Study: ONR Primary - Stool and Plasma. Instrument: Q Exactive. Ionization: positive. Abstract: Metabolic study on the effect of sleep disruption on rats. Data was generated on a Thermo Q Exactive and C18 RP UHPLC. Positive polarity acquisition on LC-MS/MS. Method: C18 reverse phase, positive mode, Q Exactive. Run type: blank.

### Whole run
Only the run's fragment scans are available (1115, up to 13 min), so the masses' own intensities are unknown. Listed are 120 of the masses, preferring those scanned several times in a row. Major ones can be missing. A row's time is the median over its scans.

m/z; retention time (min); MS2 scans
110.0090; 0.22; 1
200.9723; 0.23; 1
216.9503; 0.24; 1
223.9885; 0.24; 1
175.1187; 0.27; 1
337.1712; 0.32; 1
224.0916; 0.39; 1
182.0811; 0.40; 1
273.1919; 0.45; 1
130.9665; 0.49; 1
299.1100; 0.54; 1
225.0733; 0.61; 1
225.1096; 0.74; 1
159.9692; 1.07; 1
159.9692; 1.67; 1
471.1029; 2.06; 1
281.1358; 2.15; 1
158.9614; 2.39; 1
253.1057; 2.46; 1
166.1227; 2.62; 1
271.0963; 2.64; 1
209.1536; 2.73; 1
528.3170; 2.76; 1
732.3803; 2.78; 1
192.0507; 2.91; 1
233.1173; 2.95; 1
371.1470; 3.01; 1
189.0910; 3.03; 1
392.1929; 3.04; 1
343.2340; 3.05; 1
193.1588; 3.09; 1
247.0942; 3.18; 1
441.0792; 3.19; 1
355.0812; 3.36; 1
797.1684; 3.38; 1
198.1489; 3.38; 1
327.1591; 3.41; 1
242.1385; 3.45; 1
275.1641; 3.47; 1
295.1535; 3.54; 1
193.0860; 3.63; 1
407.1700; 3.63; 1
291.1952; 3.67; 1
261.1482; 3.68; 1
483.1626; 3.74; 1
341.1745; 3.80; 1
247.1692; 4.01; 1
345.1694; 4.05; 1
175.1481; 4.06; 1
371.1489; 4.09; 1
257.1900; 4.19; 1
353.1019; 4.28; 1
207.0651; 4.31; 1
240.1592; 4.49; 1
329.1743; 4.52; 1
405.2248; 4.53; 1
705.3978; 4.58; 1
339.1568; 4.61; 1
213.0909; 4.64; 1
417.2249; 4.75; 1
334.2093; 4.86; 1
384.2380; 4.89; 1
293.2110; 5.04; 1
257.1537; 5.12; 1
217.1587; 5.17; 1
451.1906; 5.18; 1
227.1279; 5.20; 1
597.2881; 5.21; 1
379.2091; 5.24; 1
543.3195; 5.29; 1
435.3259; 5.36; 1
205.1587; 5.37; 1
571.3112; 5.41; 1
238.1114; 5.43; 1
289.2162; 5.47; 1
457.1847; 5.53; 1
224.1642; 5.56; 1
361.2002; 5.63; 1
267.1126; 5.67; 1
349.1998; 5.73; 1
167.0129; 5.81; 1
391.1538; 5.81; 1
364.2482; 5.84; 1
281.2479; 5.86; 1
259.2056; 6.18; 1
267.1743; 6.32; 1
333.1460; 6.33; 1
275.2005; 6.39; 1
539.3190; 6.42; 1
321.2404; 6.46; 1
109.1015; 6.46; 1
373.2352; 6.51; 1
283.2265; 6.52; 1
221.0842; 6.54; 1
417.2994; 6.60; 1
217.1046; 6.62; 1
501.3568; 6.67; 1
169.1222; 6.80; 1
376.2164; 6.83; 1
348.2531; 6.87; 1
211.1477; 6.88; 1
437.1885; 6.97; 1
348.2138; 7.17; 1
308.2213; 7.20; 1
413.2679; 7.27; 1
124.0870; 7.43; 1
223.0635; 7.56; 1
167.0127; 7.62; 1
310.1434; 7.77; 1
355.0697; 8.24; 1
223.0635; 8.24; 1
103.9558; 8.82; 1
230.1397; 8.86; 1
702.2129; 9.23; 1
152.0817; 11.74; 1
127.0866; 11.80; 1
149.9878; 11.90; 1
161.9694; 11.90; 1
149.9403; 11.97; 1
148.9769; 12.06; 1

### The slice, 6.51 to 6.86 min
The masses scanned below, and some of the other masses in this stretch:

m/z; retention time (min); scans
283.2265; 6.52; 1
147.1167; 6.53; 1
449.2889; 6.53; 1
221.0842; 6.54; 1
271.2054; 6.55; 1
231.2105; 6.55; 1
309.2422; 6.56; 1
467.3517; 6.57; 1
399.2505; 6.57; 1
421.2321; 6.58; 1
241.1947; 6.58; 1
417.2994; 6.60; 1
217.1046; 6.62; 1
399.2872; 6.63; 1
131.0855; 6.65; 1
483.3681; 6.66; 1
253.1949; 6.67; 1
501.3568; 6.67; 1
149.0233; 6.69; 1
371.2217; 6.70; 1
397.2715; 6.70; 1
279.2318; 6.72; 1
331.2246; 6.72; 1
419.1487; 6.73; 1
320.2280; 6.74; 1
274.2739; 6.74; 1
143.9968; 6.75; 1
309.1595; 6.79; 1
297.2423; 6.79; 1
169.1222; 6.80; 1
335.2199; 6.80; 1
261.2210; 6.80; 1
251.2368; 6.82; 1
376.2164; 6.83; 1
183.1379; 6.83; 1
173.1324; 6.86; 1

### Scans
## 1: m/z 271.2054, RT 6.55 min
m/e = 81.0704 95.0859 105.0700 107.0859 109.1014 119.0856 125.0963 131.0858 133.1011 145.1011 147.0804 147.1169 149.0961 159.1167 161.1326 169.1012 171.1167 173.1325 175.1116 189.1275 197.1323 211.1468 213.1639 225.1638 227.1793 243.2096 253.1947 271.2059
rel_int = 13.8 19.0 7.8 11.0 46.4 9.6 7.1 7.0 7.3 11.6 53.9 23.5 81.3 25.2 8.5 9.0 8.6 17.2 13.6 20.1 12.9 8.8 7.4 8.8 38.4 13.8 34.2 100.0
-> Composition C19H27O+; not identified further.
Peak assignments: 81.0704 C6H9+; 95.0859 C7H11+; 105.0700 C8H9+; 107.0859 C8H11+; 109.1014 C8H13+; 119.0856 C9H11+; 125.0963 C8H13O+; 131.0858 C10H11+; 133.1011 C10H13+; 145.1011 C11H13+; 147.0804 C10H11O+; 147.1169 C11H15+; 149.0961 C10H13O+; 159.1167 C12H15+; 161.1326 C12H17+; 169.1012 C13H13+; 171.1167 C13H15+; 173.1325 C13H17+ (loss of C6H10O); 175.1116 C12H15O+ (loss of C7H12); 189.1275 C13H17O+ (loss of C6H10); 197.1323 C15H17+ (loss of C4H10O); 213.1639 C16H21+ (loss of C3H6O); 225.1638 C17H21+ (loss of C2H6O); 227.1793 C17H23+ (loss of C2H4O); 253.1947 C19H25+ (loss of H2O); 271.2059 C19H27O+ (precursor)

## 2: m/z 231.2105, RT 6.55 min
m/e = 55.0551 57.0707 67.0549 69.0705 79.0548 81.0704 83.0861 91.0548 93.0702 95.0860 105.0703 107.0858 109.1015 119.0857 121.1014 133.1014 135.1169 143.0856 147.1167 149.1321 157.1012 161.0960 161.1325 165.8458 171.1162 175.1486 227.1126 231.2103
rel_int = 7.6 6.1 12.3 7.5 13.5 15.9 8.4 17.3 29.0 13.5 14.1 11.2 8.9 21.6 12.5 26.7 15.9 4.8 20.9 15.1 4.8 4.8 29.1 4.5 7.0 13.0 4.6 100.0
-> Composition C17H27+; not identified further.
Peak assignments: 55.0551 C4H7+; 57.0707 C4H9+; 67.0549 C5H7+; 69.0705 C5H9+; 79.0548 C6H7+; 81.0704 C6H9+; 83.0861 C6H11+; 91.0548 C7H7+; 93.0702 C7H9+; 95.0860 C7H11+; 105.0703 C8H9+; 107.0858 C8H11+; 109.1015 C8H13+; 119.0857 C9H11+; 121.1014 C9H13+; 133.1014 C10H13+ (loss of C7H14); 135.1169 C10H15+ (loss of C7H12); 147.1167 C11H15+ (loss of C6H12); 149.1321 C11H17+ (loss of C6H10); 161.1325 C12H17+ (loss of C5H10); 175.1486 C13H19+ (loss of C4H8); 231.2103 C17H27+ (precursor)

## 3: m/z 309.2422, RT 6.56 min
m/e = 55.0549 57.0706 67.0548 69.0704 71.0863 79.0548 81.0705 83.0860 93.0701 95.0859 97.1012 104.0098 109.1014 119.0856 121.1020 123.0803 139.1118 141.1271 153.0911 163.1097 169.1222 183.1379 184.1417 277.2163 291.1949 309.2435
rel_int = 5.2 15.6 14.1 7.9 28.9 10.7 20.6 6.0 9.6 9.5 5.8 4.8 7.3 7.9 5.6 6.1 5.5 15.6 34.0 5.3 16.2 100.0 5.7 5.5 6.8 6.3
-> Composition C19H33O3+; not identified further.
Peak assignments: 55.0549 C4H7+; 57.0706 C4H9+; 67.0548 C5H7+; 69.0704 C5H9+; 71.0863 C5H11+; 79.0548 C6H7+; 81.0705 C6H9+; 83.0860 C6H11+; 93.0701 C7H9+; 95.0859 C7H11+; 97.1012 C7H13+; 109.1014 C8H13+; 119.0856 C9H11+; 121.1020 C9H13+; 123.0803 C8H11O+; 139.1118 C9H15O+; 141.1271 C9H17O+; 153.0911 C9H13O2+; 169.1222 C10H17O2+; 183.1379 C11H19O2+; 277.2163 C18H29O2+ (loss of CH4O); 309.2435 C19H33O3+ (precursor)

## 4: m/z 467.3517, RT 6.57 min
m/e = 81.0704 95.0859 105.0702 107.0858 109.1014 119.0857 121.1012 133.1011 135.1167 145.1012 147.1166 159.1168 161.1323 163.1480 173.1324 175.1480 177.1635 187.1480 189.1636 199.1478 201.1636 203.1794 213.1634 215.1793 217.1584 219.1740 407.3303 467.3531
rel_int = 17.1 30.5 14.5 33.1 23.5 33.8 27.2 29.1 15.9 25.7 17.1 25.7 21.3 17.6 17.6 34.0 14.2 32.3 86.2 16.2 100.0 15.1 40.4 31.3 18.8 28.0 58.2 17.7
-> Composition C31H47O3+; not identified further. Class: Prenol lipids.
Peak assignments: 81.0704 C6H9+; 95.0859 C7H11+; 105.0702 C8H9+; 107.0858 C8H11+; 109.1014 C8H13+; 119.0857 C9H11+; 121.1012 C9H13+; 133.1011 C10H13+; 135.1167 C10H15+; 145.1012 C11H13+; 147.1166 C11H15+; 159.1168 C12H15+; 161.1323 C12H17+; 163.1480 C12H19+; 173.1324 C13H17+; 175.1480 C13H19+; 177.1635 C13H21+; 187.1480 C14H19+; 189.1636 C14H21+; 199.1478 C15H19+; 201.1636 C15H21+; 203.1794 C15H23+; 213.1634 C16H21+; 215.1793 C16H23+; 217.1584 C15H21O+; 219.1740 C15H23O+; 467.3531 C31H47O3+ (precursor)

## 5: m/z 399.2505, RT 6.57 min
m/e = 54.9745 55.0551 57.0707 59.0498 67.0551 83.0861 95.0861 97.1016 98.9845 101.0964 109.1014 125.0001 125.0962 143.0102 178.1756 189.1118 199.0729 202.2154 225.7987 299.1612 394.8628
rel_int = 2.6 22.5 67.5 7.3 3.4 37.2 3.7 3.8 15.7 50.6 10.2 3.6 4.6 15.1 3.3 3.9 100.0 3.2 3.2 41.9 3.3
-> Best structure, with high confidence: Tri(butoxyethyl)phosphate, CCCCOCCOP(=O)(OCCOCCCC)OCCOCCCC (C18H39O7P, [M+H]+). Class: Organic phosphoric acids and derivatives.
Peak assignments: 55.0551 C4H7+; 57.0707 C4H9+ from *CCCC; 59.0498 C3H7O+; 83.0861 C6H11+; 98.9845 H4O4P+; 101.0964 C6H13O+ from *CCOCCCC; 109.1014 C8H13+; 125.0962 C8H13O+; 143.0102 C2H8O5P+; 199.0729 C6H16O5P+
Structure candidates for C18H39O7P [M+H]+, most likely first: Tri(butoxyethyl)phosphate, CCCCOCCOP(=O)(OCCOCCCC)OCCOCCCC, p=0.96; none of these, p=0.04

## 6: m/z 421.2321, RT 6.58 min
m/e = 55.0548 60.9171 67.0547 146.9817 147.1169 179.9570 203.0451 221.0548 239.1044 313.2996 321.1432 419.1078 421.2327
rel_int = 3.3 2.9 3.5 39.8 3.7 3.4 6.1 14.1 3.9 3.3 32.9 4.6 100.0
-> Elutes with scan 5, and the two masses fit one molecule, C18H39O7P, as [M+H]+ there and [M+Na]+ here. That would make the ion C18H39NaO7P+.
Peak assignments: 55.0548 C4H7+; 67.0547 C5H7+; 146.9817 C2H5NaO4P+; 147.1169 C11H15+; 203.0451 C6H13NaO4P+; 221.0548 C6H15NaO5P+; 239.1044 C9H20O5P+; 421.2327 C18H39NaO7P+ (precursor)
Structure candidates for C18H39O7P [M+Na]+, most likely first: Tri(butoxyethyl)phosphate, CCCCOCCOP(=O)(OCCOCCCC)OCCOCCCC, p=0.17; none of these, p=0.83

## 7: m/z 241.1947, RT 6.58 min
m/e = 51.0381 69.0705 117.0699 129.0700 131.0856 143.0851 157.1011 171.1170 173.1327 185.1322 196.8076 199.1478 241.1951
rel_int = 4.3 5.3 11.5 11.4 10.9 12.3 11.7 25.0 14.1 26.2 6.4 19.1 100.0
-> Composition C18H25+; not identified further.
Peak assignments: 69.0705 C5H9+; 117.0699 C9H9+; 129.0700 C10H9+; 131.0856 C10H11+; 143.0851 C11H11+ (loss of C7H14); 157.1011 C12H13+ (loss of C6H12); 171.1170 C13H15+ (loss of C5H10); 173.1327 C13H17+ (loss of C5H8); 185.1322 C14H17+ (loss of C4H8); 199.1478 C15H19+ (loss of C3H6); 241.1951 C18H25+ (precursor)

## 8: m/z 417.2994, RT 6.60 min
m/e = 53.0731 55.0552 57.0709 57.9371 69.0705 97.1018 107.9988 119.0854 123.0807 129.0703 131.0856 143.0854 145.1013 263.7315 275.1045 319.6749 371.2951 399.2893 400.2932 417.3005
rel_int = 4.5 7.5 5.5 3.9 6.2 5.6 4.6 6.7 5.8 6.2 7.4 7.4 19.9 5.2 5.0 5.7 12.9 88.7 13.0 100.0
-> Tentative composition C26H41O4+.
Peak assignments: 55.0552 C4H7+; 57.0709 C4H9+; 69.0705 C5H9+; 97.1018 C7H13+; 119.0854 C9H11+; 123.0807 C8H11O+; 129.0703 C10H9+; 131.0856 C10H11+; 143.0854 C11H11+; 145.1013 C11H13+; 371.2951 C25H39O2+ (loss of CH2O2); 399.2893 C26H39O3+ (loss of H2O); 417.3005 C26H41O4+ (precursor)

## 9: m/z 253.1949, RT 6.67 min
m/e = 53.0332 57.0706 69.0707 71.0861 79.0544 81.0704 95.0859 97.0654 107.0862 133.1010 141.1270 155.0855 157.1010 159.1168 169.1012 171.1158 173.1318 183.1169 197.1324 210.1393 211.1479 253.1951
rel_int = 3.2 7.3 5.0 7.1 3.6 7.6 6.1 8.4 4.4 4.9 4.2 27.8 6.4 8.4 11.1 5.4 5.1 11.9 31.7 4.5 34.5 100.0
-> Composition C19H25+; not identified further.
Peak assignments: 57.0706 C4H9+; 69.0707 C5H9+; 71.0861 C5H11+; 79.0544 C6H7+; 81.0704 C6H9+; 95.0859 C7H11+; 107.0862 C8H11+; 133.1010 C10H13+; 155.0855 C12H11+ (loss of C7H14); 157.1010 C12H13+ (loss of C7H12); 159.1168 C12H15+ (loss of C7H10); 169.1012 C13H13+ (loss of C6H12); 183.1169 C14H15+ (loss of C5H10); 197.1324 C15H17+ (loss of C4H8); 211.1479 C16H19+ (loss of C3H6); 253.1951 C19H25+ (precursor)

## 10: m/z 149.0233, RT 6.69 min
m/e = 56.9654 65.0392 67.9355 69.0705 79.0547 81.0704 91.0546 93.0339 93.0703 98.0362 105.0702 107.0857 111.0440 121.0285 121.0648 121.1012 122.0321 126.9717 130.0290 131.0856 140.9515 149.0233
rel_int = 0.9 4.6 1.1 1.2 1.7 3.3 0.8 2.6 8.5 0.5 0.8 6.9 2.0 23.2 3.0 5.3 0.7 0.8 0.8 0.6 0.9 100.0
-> Composition C8H5O3+; not identified further.
Peak assignments: 65.0392 C5H5+ (loss of C3O3); 93.0339 C6H5O+ (loss of C2O2); 121.0285 C7H5O2+ (loss of CO); 149.0233 C8H5O3+ (precursor)

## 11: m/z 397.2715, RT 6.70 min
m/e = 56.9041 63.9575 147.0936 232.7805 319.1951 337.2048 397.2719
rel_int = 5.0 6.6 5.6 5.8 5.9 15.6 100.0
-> Tentative composition C24H38NaO3+. This ion alone may not settle the call.

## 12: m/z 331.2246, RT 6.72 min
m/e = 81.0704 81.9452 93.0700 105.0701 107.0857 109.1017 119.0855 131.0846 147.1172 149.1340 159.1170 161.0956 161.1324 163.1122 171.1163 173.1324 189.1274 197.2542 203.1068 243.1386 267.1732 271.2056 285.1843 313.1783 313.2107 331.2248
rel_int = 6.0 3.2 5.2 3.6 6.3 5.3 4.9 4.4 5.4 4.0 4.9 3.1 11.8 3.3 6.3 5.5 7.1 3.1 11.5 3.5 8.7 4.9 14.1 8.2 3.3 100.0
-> Tentative composition C19H32NaO3+. This ion alone may not settle the call.
Peak assignments: 81.0704 C6H9+; 93.0700 C7H9+; 105.0701 C8H9+; 107.0857 C8H11+; 109.1017 C8H13+; 119.0855 C9H11+; 147.1172 C11H15+; 159.1170 C12H15+; 161.0956 C11H13O+; 161.1324 C12H17+; 163.1122 C11H15O+; 171.1163 C13H15+; 173.1324 C13H17+; 189.1274 C13H17O+; 271.2056 C19H27O+; 331.2248 C19H32NaO3+ (precursor)

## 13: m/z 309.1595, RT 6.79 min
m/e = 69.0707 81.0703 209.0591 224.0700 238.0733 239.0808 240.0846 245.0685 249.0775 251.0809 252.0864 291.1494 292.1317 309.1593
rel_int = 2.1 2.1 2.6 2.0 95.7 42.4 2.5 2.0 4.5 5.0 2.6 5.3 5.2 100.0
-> Ion C19H21N2O2+, likely [M+H]+ of C19H20N2O2; structure open. Class: Anthracenes.
Peak assignments: 238.0733 C14H10N2O2+•; 291.1494 C19H19N2O+ (loss of H2O); 309.1593 C19H21N2O2+ (precursor)
Structure candidates for C19H20N2O2 [M+H]+, most likely first: 1-amino-4-(pentylamino)anthracene-9,10-dione, CCCCCNc1ccc(N)c2c1C(=O)c1ccccc1C2=O, p=0.07; CC(C)CCNc1ccc(N)c2c1C(=O)c1ccccc1C2=O (in silico), p=0.05; none of these, p=0.88

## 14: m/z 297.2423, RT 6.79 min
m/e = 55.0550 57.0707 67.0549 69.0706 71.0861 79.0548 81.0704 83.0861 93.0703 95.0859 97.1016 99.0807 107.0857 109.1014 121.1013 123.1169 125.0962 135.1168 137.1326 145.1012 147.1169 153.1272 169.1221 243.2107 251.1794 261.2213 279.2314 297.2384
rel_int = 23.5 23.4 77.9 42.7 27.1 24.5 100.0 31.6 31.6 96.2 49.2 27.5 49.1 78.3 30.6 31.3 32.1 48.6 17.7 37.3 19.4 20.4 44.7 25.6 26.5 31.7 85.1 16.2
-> Composition C18H33O3+; not identified further.
Peak assignments: 55.0550 C4H7+; 57.0707 C4H9+; 67.0549 C5H7+; 69.0706 C5H9+; 71.0861 C5H11+; 79.0548 C6H7+; 81.0704 C6H9+; 83.0861 C6H11+; 93.0703 C7H9+; 95.0859 C7H11+; 97.1016 C7H13+; 99.0807 C6H11O+; 107.0857 C8H11+; 109.1014 C8H13+; 121.1013 C9H13+; 123.1169 C9H15+; 125.0962 C8H13O+; 135.1168 C10H15+; 137.1326 C10H17+; 145.1012 C11H13+; 147.1169 C11H15+; 153.1272 C10H17O+; 169.1221 C10H17O2+; 243.2107 C18H27+ (loss of 3 H2O); 261.2213 C18H29O+ (loss of 2 H2O)

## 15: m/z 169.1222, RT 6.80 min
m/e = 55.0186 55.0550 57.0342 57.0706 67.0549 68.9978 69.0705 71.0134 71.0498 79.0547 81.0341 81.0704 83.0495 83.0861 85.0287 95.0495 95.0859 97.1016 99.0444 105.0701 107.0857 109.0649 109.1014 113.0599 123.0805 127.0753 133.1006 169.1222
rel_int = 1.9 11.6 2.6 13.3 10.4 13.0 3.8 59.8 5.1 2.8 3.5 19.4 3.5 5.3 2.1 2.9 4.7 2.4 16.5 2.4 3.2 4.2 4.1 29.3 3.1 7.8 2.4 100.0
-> Composition C10H17O2+; not identified further.
Peak assignments: 55.0550 C4H7+; 57.0342 C3H5O+; 57.0706 C4H9+; 67.0549 C5H7+; 68.9978 C3HO2+; 69.0705 C5H9+; 71.0134 C3H3O2+ (loss of C7H14); 71.0498 C4H7O+ (loss of C6H10O); 79.0547 C6H7+ (loss of C4H10O2); 81.0341 C5H5O+ (loss of C5H12O); 81.0704 C6H9+ (loss of C4H8O2); 83.0495 C5H7O+ (loss of C5H10O); 83.0861 C6H11+ (loss of C4H6O2); 95.0495 C6H7O+ (loss of C4H10O); 95.0859 C7H11+ (loss of C3H6O2); 97.1016 C7H13+ (loss of C3H4O2); 99.0444 C5H7O2+ (loss of C5H10); 107.0857 C8H11+ (loss of C2H6O2); 109.0649 C7H9O+ (loss of C3H8O); 109.1014 C8H13+ (loss of C2H4O2); 113.0599 C6H9O2+ (loss of C4H8); 123.0805 C8H11O+ (loss of C2H6O); 127.0753 C7H11O2+ (loss of C3H6); 169.1222 C10H17O2+ (precursor)

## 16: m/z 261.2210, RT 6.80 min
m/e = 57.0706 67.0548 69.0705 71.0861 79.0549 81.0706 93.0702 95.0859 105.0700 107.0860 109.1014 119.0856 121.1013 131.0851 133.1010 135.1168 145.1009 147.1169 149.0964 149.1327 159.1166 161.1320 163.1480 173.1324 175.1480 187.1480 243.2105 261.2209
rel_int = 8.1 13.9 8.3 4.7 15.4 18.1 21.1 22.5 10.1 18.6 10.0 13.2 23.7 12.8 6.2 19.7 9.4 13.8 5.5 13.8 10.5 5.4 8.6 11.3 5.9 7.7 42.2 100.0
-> Composition C18H29O+; not identified further. Class: Fatty Acyls.
Peak assignments: 57.0706 C4H9+; 67.0548 C5H7+; 69.0705 C5H9+; 71.0861 C5H11+; 79.0549 C6H7+; 81.0706 C6H9+; 93.0702 C7H9+; 95.0859 C7H11+; 105.0700 C8H9+; 107.0860 C8H11+; 109.1014 C8H13+; 119.0856 C9H11+; 121.1013 C9H13+; 131.0851 C10H11+; 133.1010 C10H13+; 135.1168 C10H15+; 145.1009 C11H13+; 147.1169 C11H15+; 149.0964 C10H13O+; 149.1327 C11H17+; 159.1166 C12H15+; 161.1320 C12H17+; 163.1480 C12H19+ (loss of C6H10O); 173.1324 C13H17+ (loss of C5H12O); 175.1480 C13H19+ (loss of C5H10O); 187.1480 C14H19+ (loss of C4H10O); 243.2105 C18H27+ (loss of H2O); 261.2209 C18H29O+ (precursor)

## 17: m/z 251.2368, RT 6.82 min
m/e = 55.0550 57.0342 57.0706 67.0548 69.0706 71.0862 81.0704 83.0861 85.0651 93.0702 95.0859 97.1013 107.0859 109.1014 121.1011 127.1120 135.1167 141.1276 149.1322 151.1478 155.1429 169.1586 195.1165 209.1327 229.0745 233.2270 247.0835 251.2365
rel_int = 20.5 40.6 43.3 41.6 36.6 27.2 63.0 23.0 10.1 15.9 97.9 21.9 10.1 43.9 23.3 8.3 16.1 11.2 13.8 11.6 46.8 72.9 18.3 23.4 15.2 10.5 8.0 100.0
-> Composition C17H31O+; not identified further. Class: Organooxygen compounds.
Peak assignments: 55.0550 C4H7+; 57.0342 C3H5O+; 57.0706 C4H9+; 67.0548 C5H7+; 69.0706 C5H9+; 71.0862 C5H11+; 81.0704 C6H9+; 83.0861 C6H11+; 85.0651 C5H9O+; 93.0702 C7H9+; 95.0859 C7H11+; 97.1013 C7H13+; 107.0859 C8H11+; 109.1014 C8H13+; 121.1011 C9H13+; 127.1120 C8H15O+; 135.1167 C10H15+; 141.1276 C9H17O+; 149.1322 C11H17+; 151.1478 C11H19+; 155.1429 C10H19O+ (loss of C7H12); 169.1586 C11H21O+ (loss of C6H10); 233.2270 C17H29+ (loss of H2O); 251.2365 C17H31O+ (precursor)

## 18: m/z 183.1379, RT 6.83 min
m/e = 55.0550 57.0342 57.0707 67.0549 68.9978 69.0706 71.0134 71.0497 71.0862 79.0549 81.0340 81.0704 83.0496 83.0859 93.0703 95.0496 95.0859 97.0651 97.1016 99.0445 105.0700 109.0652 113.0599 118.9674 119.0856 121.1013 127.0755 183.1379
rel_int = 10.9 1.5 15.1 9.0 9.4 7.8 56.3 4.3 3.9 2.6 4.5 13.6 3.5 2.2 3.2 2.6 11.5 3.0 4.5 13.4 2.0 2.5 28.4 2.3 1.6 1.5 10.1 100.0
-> Composition C11H19O2+; not identified further.
Peak assignments: 55.0550 C4H7+; 57.0707 C4H9+; 67.0549 C5H7+; 68.9978 C3HO2+; 69.0706 C5H9+; 71.0134 C3H3O2+; 71.0497 C4H7O+; 71.0862 C5H11+; 79.0549 C6H7+; 81.0340 C5H5O+; 81.0704 C6H9+; 83.0496 C5H7O+; 93.0703 C7H9+ (loss of C4H10O2); 95.0496 C6H7O+ (loss of C5H12O); 95.0859 C7H11+ (loss of C4H8O2); 97.0651 C6H9O+ (loss of C5H10O); 97.1016 C7H13+ (loss of C4H6O2); 99.0445 C5H7O2+ (loss of C6H12); 109.0652 C7H9O+ (loss of C4H10O); 113.0599 C6H9O2+ (loss of C5H10); 127.0755 C7H11O2+ (loss of C4H8); 183.1379 C11H19O2+ (precursor)

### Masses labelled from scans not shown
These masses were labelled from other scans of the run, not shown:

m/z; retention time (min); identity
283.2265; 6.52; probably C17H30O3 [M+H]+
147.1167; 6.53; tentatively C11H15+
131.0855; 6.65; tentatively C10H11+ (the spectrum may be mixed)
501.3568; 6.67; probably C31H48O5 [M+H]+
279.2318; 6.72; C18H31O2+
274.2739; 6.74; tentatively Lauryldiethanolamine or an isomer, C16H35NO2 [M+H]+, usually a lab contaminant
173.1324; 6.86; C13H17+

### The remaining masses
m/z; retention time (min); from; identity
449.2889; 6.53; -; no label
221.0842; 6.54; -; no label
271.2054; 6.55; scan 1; C19H27O+
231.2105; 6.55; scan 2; C17H27+
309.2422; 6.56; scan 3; C19H33O3+
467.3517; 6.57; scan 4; C31H47O3+
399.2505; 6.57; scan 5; Tri(butoxyethyl)phosphate, C18H39O7P [M+H]+, usually a lab contaminant
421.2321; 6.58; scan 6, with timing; probably [M+Na]+ of the molecule that gives 399.2505 (Tri(butoxyethyl)phosphate), usually a lab contaminant
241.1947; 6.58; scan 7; C18H25+
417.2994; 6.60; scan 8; tentatively C26H41O4+
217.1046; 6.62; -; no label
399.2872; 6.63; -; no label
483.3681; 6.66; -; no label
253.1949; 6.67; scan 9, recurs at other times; C19H25+ (perhaps background, or a peak's tail)
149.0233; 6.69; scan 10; C8H5O3+
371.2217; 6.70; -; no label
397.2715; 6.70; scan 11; tentatively C24H38NaO3+
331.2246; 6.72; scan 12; tentatively C19H32NaO3+
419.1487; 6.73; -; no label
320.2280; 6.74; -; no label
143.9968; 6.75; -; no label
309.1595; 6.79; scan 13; probably C19H20N2O2 [M+H]+
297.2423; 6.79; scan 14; C18H33O3+
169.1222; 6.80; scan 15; C10H17O2+
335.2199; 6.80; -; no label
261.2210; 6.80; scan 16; C18H29O+
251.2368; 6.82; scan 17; C17H31O+
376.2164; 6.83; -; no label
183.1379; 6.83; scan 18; C11H19O2+

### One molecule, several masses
- At 6.57 min, 2 masses probably come from one molecule, Tri(butoxyethyl)phosphate (C18H39O7P), usually a lab contaminant: 399.2505 [M+H]+ and 421.2321 [M+Na]+.